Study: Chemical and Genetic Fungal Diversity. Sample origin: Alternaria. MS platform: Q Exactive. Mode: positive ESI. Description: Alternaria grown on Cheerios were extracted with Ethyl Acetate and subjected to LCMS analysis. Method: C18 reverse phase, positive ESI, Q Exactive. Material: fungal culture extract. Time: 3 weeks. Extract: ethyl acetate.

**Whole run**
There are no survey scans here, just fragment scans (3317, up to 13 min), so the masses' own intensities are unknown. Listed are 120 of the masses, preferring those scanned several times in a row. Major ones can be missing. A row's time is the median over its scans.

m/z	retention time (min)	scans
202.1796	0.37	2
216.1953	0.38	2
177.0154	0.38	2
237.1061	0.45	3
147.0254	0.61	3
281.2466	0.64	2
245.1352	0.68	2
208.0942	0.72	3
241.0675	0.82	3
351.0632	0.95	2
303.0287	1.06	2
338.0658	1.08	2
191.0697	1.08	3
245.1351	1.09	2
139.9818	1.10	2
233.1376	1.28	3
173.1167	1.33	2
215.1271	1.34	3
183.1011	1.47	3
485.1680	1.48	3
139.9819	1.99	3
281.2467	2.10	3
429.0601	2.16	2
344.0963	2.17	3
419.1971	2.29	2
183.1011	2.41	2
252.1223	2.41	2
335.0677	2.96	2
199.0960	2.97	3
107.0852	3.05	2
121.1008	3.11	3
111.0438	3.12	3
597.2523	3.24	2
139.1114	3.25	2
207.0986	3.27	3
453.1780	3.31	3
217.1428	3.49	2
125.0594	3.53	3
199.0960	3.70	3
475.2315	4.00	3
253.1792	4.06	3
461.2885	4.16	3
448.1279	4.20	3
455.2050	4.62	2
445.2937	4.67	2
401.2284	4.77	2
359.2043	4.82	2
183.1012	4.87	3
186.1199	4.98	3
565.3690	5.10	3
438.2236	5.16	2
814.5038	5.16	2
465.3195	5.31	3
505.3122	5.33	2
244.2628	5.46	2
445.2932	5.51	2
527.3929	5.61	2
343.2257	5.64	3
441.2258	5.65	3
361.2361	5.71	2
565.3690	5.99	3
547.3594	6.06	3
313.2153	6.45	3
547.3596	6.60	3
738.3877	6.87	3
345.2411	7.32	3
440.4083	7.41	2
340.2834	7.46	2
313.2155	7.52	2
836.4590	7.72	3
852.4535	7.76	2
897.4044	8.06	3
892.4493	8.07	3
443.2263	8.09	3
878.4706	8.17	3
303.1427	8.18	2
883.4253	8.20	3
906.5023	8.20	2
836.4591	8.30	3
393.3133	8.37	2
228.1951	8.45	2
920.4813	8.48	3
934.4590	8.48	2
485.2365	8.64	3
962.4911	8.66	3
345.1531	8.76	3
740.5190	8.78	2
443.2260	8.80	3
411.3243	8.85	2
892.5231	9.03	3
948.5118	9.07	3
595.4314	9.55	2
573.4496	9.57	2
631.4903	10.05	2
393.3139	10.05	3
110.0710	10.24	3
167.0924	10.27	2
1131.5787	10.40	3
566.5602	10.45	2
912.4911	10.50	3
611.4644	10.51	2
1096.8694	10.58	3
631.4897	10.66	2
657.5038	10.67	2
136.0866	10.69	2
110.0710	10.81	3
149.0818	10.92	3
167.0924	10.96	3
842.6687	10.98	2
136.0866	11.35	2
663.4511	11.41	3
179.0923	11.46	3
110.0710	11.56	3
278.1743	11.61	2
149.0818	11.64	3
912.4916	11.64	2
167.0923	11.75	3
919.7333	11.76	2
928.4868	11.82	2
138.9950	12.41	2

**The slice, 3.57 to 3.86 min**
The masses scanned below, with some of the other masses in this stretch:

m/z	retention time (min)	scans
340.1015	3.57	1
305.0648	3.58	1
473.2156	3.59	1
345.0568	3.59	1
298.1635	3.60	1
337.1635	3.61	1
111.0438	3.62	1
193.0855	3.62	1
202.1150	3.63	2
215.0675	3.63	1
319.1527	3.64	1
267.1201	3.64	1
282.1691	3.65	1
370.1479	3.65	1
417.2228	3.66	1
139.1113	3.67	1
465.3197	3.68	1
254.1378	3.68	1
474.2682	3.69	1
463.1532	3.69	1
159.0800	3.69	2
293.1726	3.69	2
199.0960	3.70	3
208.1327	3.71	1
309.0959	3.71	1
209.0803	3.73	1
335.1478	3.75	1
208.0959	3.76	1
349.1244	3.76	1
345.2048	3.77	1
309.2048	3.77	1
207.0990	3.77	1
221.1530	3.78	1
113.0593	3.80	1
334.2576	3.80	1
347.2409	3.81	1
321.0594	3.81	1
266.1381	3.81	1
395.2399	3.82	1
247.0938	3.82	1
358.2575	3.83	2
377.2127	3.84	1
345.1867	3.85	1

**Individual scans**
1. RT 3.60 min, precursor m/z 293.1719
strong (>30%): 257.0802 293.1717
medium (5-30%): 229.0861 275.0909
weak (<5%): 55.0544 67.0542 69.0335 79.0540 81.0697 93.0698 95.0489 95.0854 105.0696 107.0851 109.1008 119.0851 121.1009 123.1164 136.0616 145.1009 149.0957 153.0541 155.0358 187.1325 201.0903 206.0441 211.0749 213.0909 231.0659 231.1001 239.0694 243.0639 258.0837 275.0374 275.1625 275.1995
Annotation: Best ion formula, uncertain: C15H26NaO4+.

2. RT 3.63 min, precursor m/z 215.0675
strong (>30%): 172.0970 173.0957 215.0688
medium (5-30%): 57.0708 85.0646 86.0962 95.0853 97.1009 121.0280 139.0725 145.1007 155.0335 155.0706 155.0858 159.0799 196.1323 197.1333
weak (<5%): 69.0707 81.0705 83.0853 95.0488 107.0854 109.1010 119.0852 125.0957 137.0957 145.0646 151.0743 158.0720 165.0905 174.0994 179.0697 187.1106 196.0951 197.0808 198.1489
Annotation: Best ion formula, uncertain: C11H12NaO3+. Much of the strong signal is not assigned to this ion.

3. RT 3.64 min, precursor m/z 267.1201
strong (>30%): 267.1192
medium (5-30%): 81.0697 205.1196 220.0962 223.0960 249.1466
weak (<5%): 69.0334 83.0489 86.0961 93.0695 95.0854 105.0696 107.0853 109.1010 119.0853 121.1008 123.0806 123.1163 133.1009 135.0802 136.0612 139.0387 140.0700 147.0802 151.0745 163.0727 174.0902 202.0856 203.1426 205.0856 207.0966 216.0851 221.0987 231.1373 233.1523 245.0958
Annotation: Small ions: 136.0612 C5H6N5+, 123.1163 C9H15+, 123.0806 C8H11O+, 109.1010 C8H13+, 107.0853 C8H11+, 105.0696 C8H9+, 95.0854 C7H11+, 93.0695 C7H9+, 86.0961 C5H12N+, 83.0489 C5H7O+, 81.0697 C6H9+, 69.0334 C4H5O+. Commonly read as 136.0612 (protonated adenine), 86.0961 (leucine or isoleucine immonium), though other structures fit.

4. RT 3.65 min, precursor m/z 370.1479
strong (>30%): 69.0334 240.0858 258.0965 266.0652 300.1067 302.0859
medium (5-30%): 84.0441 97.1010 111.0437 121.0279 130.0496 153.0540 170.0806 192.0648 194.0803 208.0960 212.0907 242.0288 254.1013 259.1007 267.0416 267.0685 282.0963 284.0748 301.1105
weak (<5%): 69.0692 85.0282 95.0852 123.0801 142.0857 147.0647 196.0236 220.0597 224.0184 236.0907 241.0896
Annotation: Candidate ion formulas, none certain: C17H24NO8+, score 0.61. If C17H24NO8+: fragment formulas: 302.0859 C12H16NO8+, 300.1067 C13H18NO7+, 284.0748 C12H14NO7+, 282.0963 C13H16NO6+, 266.0652 C12H12NO6+, 258.0965 C11H16NO6+, 254.1013 C12H16NO5+, 242.0288 C9H8NO7+, 240.0858 C11H14NO5+, 236.0907 C12H14NO4+, 224.0184 C9H6NO6+, 220.0597 C11H10NO4+, 212.0907 C10H14NO4+, 208.0960 C11H14NO3+, 196.0236 C8H6NO5+, 194.0803 C10H12NO3+, 192.0648 C10H10NO3+, 170.0806 C8H12NO3+, 153.0540 C8H9O3+, 121.0279 C7H5O2+, 111.0437 C6H7O2+, 97.1010 C7H13+, 95.0852 C7H11+, 69.0334 C4H5O+. Precursor loses C5H8 to 302.0859.

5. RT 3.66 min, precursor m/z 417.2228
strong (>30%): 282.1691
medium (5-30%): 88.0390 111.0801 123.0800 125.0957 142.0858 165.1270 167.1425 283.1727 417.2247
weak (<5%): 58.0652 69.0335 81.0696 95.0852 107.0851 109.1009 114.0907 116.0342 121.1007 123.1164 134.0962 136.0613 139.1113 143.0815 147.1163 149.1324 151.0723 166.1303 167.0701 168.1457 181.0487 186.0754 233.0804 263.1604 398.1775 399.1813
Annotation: Best ion formula, uncertain: C22H34NaO6+. A better scan would help confirm this. Much of the strong signal is not assigned to this ion.

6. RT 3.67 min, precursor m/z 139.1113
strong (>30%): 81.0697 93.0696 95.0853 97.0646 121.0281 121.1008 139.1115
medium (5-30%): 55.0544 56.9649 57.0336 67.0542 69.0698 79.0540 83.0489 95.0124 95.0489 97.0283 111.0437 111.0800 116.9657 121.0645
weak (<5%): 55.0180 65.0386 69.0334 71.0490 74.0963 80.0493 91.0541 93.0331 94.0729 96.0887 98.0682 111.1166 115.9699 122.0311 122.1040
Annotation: C9H15O+; most likely C9H14O as [M+H]+. No structure assigned. Estimated probability 0.90.
Assigned peaks: 139.1115 C9H15O+ (precursor); 111.1166 C8H15+; 111.0800 C7H11O+; 97.0646 C6H9O+; 95.0853 C7H11+; 95.0489 C6H7O+; 93.0696 C7H9+; 91.0541 C7H7+; 83.0489 C5H7O+; 81.0697 C6H9+; 79.0540 C6H7+; 71.0490 C4H7O+; 69.0698 C5H9+; 69.0334 C4H5O+; 67.0542 C5H7+; 65.0386 C5H5+; 57.0336 C3H5O+; 55.0544 C4H7+; 55.0180 C3H3O+

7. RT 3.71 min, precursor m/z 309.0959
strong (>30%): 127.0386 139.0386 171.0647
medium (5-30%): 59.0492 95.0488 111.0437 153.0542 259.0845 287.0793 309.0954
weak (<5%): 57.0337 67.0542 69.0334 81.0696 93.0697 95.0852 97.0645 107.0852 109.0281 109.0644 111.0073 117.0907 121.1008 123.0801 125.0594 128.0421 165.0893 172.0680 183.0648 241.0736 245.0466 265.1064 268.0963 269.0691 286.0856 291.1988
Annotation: C15H17O7+; most likely C15H16O7 as [M+H]+. No structure assigned. Estimated probability 0.85.
Assigned peaks: 309.0954 C15H17O7+ (precursor); 171.0647 C8H11O4+; 153.0542 C8H9O3+; 139.0386 C7H7O3+; 127.0386 C6H7O3+; 111.0437 C6H7O2+; 111.0073 C5H3O3+; 95.0488 C6H7O+; 59.0492 C3H7O+

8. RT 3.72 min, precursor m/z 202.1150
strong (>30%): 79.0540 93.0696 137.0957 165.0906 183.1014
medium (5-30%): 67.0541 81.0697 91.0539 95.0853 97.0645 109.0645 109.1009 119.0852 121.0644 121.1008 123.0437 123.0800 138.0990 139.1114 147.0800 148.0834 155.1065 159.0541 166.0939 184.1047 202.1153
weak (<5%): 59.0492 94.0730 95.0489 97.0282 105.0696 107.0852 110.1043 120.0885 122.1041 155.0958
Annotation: C10H17O4+; most likely C10H16O4 as [M+H]+. No structure assigned. What was isolated is the M+1 isotope of that ion. Estimated probability 0.86.

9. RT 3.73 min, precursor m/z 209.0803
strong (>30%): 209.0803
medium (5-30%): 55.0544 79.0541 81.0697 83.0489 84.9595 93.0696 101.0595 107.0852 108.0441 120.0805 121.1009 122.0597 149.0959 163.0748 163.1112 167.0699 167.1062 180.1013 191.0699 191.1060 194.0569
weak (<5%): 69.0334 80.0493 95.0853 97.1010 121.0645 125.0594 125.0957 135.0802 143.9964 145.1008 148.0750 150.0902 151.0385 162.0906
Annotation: Precursor loses H2O to 191.0699, C2H2O to 167.0699, CH2O2 to 163.0748, C2H2O3 to 135.0802. Small ions: 167.0699 C9H11O3+, 149.0959 C10H13O+, 135.0802 C9H11O+, 125.0594 C7H9O2+, 121.0645 C8H9O+, 107.0852 C8H11+, 101.0595 C5H9O2+, 95.0853 C7H11+, 93.0696 C7H9+, 83.0489 C5H7O+, 81.0697 C6H9+, 80.0493 C5H6N+, 79.0541 C6H7+, 69.0334 C4H5O+, 55.0544 C4H7+.

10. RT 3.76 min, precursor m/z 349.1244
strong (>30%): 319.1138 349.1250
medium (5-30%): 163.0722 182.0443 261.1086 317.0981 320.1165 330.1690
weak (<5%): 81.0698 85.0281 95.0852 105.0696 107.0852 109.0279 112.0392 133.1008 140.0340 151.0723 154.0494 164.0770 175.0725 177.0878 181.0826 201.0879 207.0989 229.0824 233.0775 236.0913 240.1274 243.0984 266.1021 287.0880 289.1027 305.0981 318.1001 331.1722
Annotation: C16H22NaO7+; most likely C16H22O7 as [M+Na]+. No structure assigned. Estimated probability 0.76.
Assigned peaks: 349.1250 C16H22NaO7+ (precursor); 319.1138 C15H20NaO6+; 317.0981 C15H18NaO6+; 305.0981 C14H18NaO6+; 261.1086 C13H18NaO4+; 229.0824 C12H14NaO3+; 201.0879 C11H14NaO2+; 163.0722 C8H12NaO2+; 151.0723 C7H12NaO2+; 133.1008 C10H13+; 85.0281 C4H5O2+

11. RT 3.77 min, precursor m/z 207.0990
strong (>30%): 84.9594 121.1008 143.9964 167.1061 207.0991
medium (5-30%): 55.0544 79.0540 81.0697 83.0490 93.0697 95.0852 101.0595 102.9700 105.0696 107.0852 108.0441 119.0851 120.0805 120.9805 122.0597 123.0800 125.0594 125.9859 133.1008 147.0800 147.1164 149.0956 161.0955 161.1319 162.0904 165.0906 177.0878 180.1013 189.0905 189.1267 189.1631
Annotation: Precursor loses CH2O to 177.0878. Small ions: 165.0906 C10H13O2+, 162.0904 C10H12NO+, 125.0594 C7H9O2+, 123.0800 C8H11O+, 107.0852 C8H11+, 101.0595 C5H9O2+, 95.0852 C7H11+, 93.0697 C7H9+, 83.0490 C5H7O+, 81.0697 C6H9+, 79.0540 C6H7+, 55.0544 C4H7+.

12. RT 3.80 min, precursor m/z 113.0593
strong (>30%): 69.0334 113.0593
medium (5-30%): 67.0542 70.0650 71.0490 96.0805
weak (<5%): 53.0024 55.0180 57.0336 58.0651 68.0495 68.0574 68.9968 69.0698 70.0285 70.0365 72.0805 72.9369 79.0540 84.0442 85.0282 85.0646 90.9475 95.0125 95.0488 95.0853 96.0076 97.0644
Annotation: Tentatively (Hydroxyethyl)methacrylate, C=C(C)C(=O)OCCO (C6H10O3, [M+H-H2O]+). Estimated probability 0.66.
Assigned peaks: 113.0593 C6H9O2+ (precursor); 95.0488 C6H7O+; 71.0490 C4H7O+; 69.0698 C5H9+; 69.0334 C4H5O+; 67.0542 C5H7+
Possible structures for C6H10O3 [M+H-H2O]+ (probability): (Hydroxyethyl)methacrylate, C=C(C)C(=O)OCCO 0.66; none of these 0.34

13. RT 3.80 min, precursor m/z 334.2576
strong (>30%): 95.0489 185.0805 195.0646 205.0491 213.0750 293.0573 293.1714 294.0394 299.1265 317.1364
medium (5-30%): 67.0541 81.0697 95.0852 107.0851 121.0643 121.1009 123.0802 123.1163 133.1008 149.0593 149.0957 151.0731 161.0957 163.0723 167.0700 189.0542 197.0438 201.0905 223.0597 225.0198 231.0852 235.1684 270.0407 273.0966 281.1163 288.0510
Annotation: Best ion formula, uncertain: C17H36NO5+. Another ion of the same compound would help confirm this. Much of the strong signal is not assigned to this ion.

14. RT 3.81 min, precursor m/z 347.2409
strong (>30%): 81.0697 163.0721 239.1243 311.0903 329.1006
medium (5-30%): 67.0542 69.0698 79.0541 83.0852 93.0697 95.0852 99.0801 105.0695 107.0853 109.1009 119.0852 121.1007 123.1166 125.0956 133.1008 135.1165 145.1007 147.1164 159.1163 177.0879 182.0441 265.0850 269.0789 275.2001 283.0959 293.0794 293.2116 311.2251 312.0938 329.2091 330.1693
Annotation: Best ion formula, uncertain: C18H35O6+. A better scan would help confirm this.

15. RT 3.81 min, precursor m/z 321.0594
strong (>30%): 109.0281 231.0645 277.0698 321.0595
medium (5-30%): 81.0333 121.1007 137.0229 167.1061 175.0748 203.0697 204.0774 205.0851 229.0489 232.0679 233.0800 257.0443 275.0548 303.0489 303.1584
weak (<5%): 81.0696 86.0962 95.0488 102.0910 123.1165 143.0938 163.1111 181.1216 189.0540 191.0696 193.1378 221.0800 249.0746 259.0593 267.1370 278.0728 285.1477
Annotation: [M+H]+ of C15H12O8; a weak lead is alternarian acid, COc1cc(O)c(C(=O)O)c(-c2c(C)cc(C(=O)O)oc2=O)c1 or something close to it. Estimated probability 0.53.
Assigned peaks: 321.0595 C15H13O8+ (precursor); 303.0489 C15H11O7+; 277.0698 C14H13O6+; 275.0548 C14H11O6+; 257.0443 C14H9O5+; 233.0800 C13H13O4+; 231.0645 C13H11O4+; 229.0489 C13H9O4+; 205.0851 C12H13O3+; 203.0697 C12H11O3+; 175.0748 C11H11O2+; 137.0229 C7H5O3+; 109.0281 C6H5O2+; 81.0333 C5H5O+
Possible structures for C15H12O8 [M+H]+ (probability): alternarian acid, COc1cc(O)c(C(=O)O)c(-c2c(C)cc(C(=O)O)oc2=O)c1 0.09; Alternatain B, COc1cc(O)c(C(=O)O)c(-c2cc(=O)oc(C(=O)O)c2C)c1 0.05; none of these 0.86

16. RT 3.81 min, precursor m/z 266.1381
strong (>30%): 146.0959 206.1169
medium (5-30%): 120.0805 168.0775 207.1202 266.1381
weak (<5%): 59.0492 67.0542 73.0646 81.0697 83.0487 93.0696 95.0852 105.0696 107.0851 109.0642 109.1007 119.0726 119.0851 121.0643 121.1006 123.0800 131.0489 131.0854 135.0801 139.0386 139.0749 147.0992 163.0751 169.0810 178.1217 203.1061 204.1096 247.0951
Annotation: Level 3: related to the [M+H]+ ion of a known compound, CC(Cc1ccccc1)NC(CC(=O)O)C(=O)O, with +CH2 (+14.0157 Da). (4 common, 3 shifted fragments) Formula C14H19NO4, [M+H]+. The link is tentative.
Assigned peaks: 266.1381 C14H20NO4+ (precursor); 206.1169 C12H16NO2+; 178.1217 C11H16NO+; 146.0959 C10H12N+; 135.0801 C9H11O+; 131.0854 C10H11+; 121.0643 C8H9O+; 120.0805 C8H10N+; 119.0851 C9H11+; 105.0696 C8H9+

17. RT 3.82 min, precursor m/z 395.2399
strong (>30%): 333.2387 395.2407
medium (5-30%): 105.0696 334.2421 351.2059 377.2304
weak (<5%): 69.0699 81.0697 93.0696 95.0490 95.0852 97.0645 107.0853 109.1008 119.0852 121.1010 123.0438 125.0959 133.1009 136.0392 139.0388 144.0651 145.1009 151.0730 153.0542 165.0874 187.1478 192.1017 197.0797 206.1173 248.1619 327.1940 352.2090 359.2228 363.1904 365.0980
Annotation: C20H36NaO6+; most likely C20H36O6 as [M+Na]+. No structure assigned. Estimated probability 0.85.
Assigned peaks: 395.2407 C20H36NaO6+ (precursor); 333.2387 C19H34NaO3+; 105.0696 C8H9+
Possible structures for C20H36O6 [M+Na]+ (probability): CCC1OC(=O)C(C)C(O)C(C)C(O)C(C)CC(C)C(=O)CC(O)C1C 0.14; CCC1OC(=O)CC(O)C(C)C(O)C(C)CC(C)C(=O)C(C)C(O)C1C 0.13; 8,8a-Deoxyoleandolide, CC1CC(C)C(O)C(C)C(O)C(C)C(=O)OC(C)C(C)C(O)C(C)C1=O 0.12; none of these 0.61

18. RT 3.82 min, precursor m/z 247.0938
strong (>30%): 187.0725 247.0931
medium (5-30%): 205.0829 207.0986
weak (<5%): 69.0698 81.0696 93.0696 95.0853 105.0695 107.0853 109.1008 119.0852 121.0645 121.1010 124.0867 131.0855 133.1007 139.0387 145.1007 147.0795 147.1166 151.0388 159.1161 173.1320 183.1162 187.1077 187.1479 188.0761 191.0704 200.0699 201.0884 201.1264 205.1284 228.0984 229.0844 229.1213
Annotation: C12H16NaO4+; most likely C12H16O4 as [M+Na]+. No structure assigned. Estimated probability 0.96.
Assigned peaks: 247.0931 C12H16NaO4+ (precursor); 205.0829 C10H14NaO3+; 201.0884 C11H14NaO2+; 191.0704 C11H11O3+; 187.0725 C10H12NaO2+; 151.0388 C8H7O3+; 145.1007 C11H13+; 131.0855 C10H11+; 119.0852 C9H11+; 109.1008 C8H13+; 107.0853 C8H11+; 95.0853 C7H11+; 93.0696 C7H9+; 81.0696 C6H9+; 69.0698 C5H9+

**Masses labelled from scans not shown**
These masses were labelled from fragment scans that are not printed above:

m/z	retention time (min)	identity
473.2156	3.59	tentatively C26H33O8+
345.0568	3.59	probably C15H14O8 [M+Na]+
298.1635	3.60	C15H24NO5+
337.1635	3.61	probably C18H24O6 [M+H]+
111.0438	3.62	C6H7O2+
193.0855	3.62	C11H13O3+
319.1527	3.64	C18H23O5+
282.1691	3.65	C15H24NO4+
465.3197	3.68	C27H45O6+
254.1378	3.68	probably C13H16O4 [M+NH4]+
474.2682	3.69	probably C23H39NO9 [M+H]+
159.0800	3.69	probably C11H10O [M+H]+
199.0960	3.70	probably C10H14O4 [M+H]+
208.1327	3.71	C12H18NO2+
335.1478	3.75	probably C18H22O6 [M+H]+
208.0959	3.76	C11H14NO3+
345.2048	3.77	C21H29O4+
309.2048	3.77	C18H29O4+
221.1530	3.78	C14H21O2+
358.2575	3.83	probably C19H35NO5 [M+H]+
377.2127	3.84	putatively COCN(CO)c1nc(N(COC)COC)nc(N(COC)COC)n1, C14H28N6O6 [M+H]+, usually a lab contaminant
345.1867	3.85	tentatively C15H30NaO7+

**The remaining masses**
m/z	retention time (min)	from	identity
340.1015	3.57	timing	probably [M+NH4]+ of the molecule that gives 345.0568 (C15H14O8)
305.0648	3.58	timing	probably [M+H-H2O]+ of the molecule that gives 345.0568 (C15H14O8)
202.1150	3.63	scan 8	perhaps an isotope peak of C10H17O4+
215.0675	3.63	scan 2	tentatively C11H12NaO3+ (the spectrum may be mixed)
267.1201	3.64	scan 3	no label
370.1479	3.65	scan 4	no label
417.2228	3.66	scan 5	tentatively C22H34NaO6+ (the spectrum may be mixed)
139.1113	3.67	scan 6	probably C9H14O [M+H]+
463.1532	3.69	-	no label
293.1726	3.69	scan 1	tentatively C15H26NaO4+
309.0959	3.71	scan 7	probably C15H16O7 [M+H]+
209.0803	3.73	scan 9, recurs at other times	no label (perhaps background, or a peak's tail)
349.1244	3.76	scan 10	probably C16H22O7 [M+Na]+
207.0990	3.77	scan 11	no label
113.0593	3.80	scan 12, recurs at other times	tentatively (Hydroxyethyl)methacrylate, C6H10O3 [M+H-H2O]+, usually a lab contaminant (perhaps background, or a peak's tail)
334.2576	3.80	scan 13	tentatively C17H36NO5+ (the spectrum may be mixed)
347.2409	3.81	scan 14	tentatively C18H35O6+
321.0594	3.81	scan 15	tentatively alternarian acid or an isomer, C15H12O8 [M+H]+
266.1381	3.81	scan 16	probably C14H19NO4 [M+H]+
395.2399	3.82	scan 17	probably C20H36O6 [M+Na]+
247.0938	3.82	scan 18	probably C12H16O4 [M+Na]+

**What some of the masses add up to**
- At 3.59 min, 3 masses probably come from one molecule, C15H14O8: 345.0568 [M+Na]+, 340.1015 [M+NH4]+ and 305.0648 [M+H-H2O]+.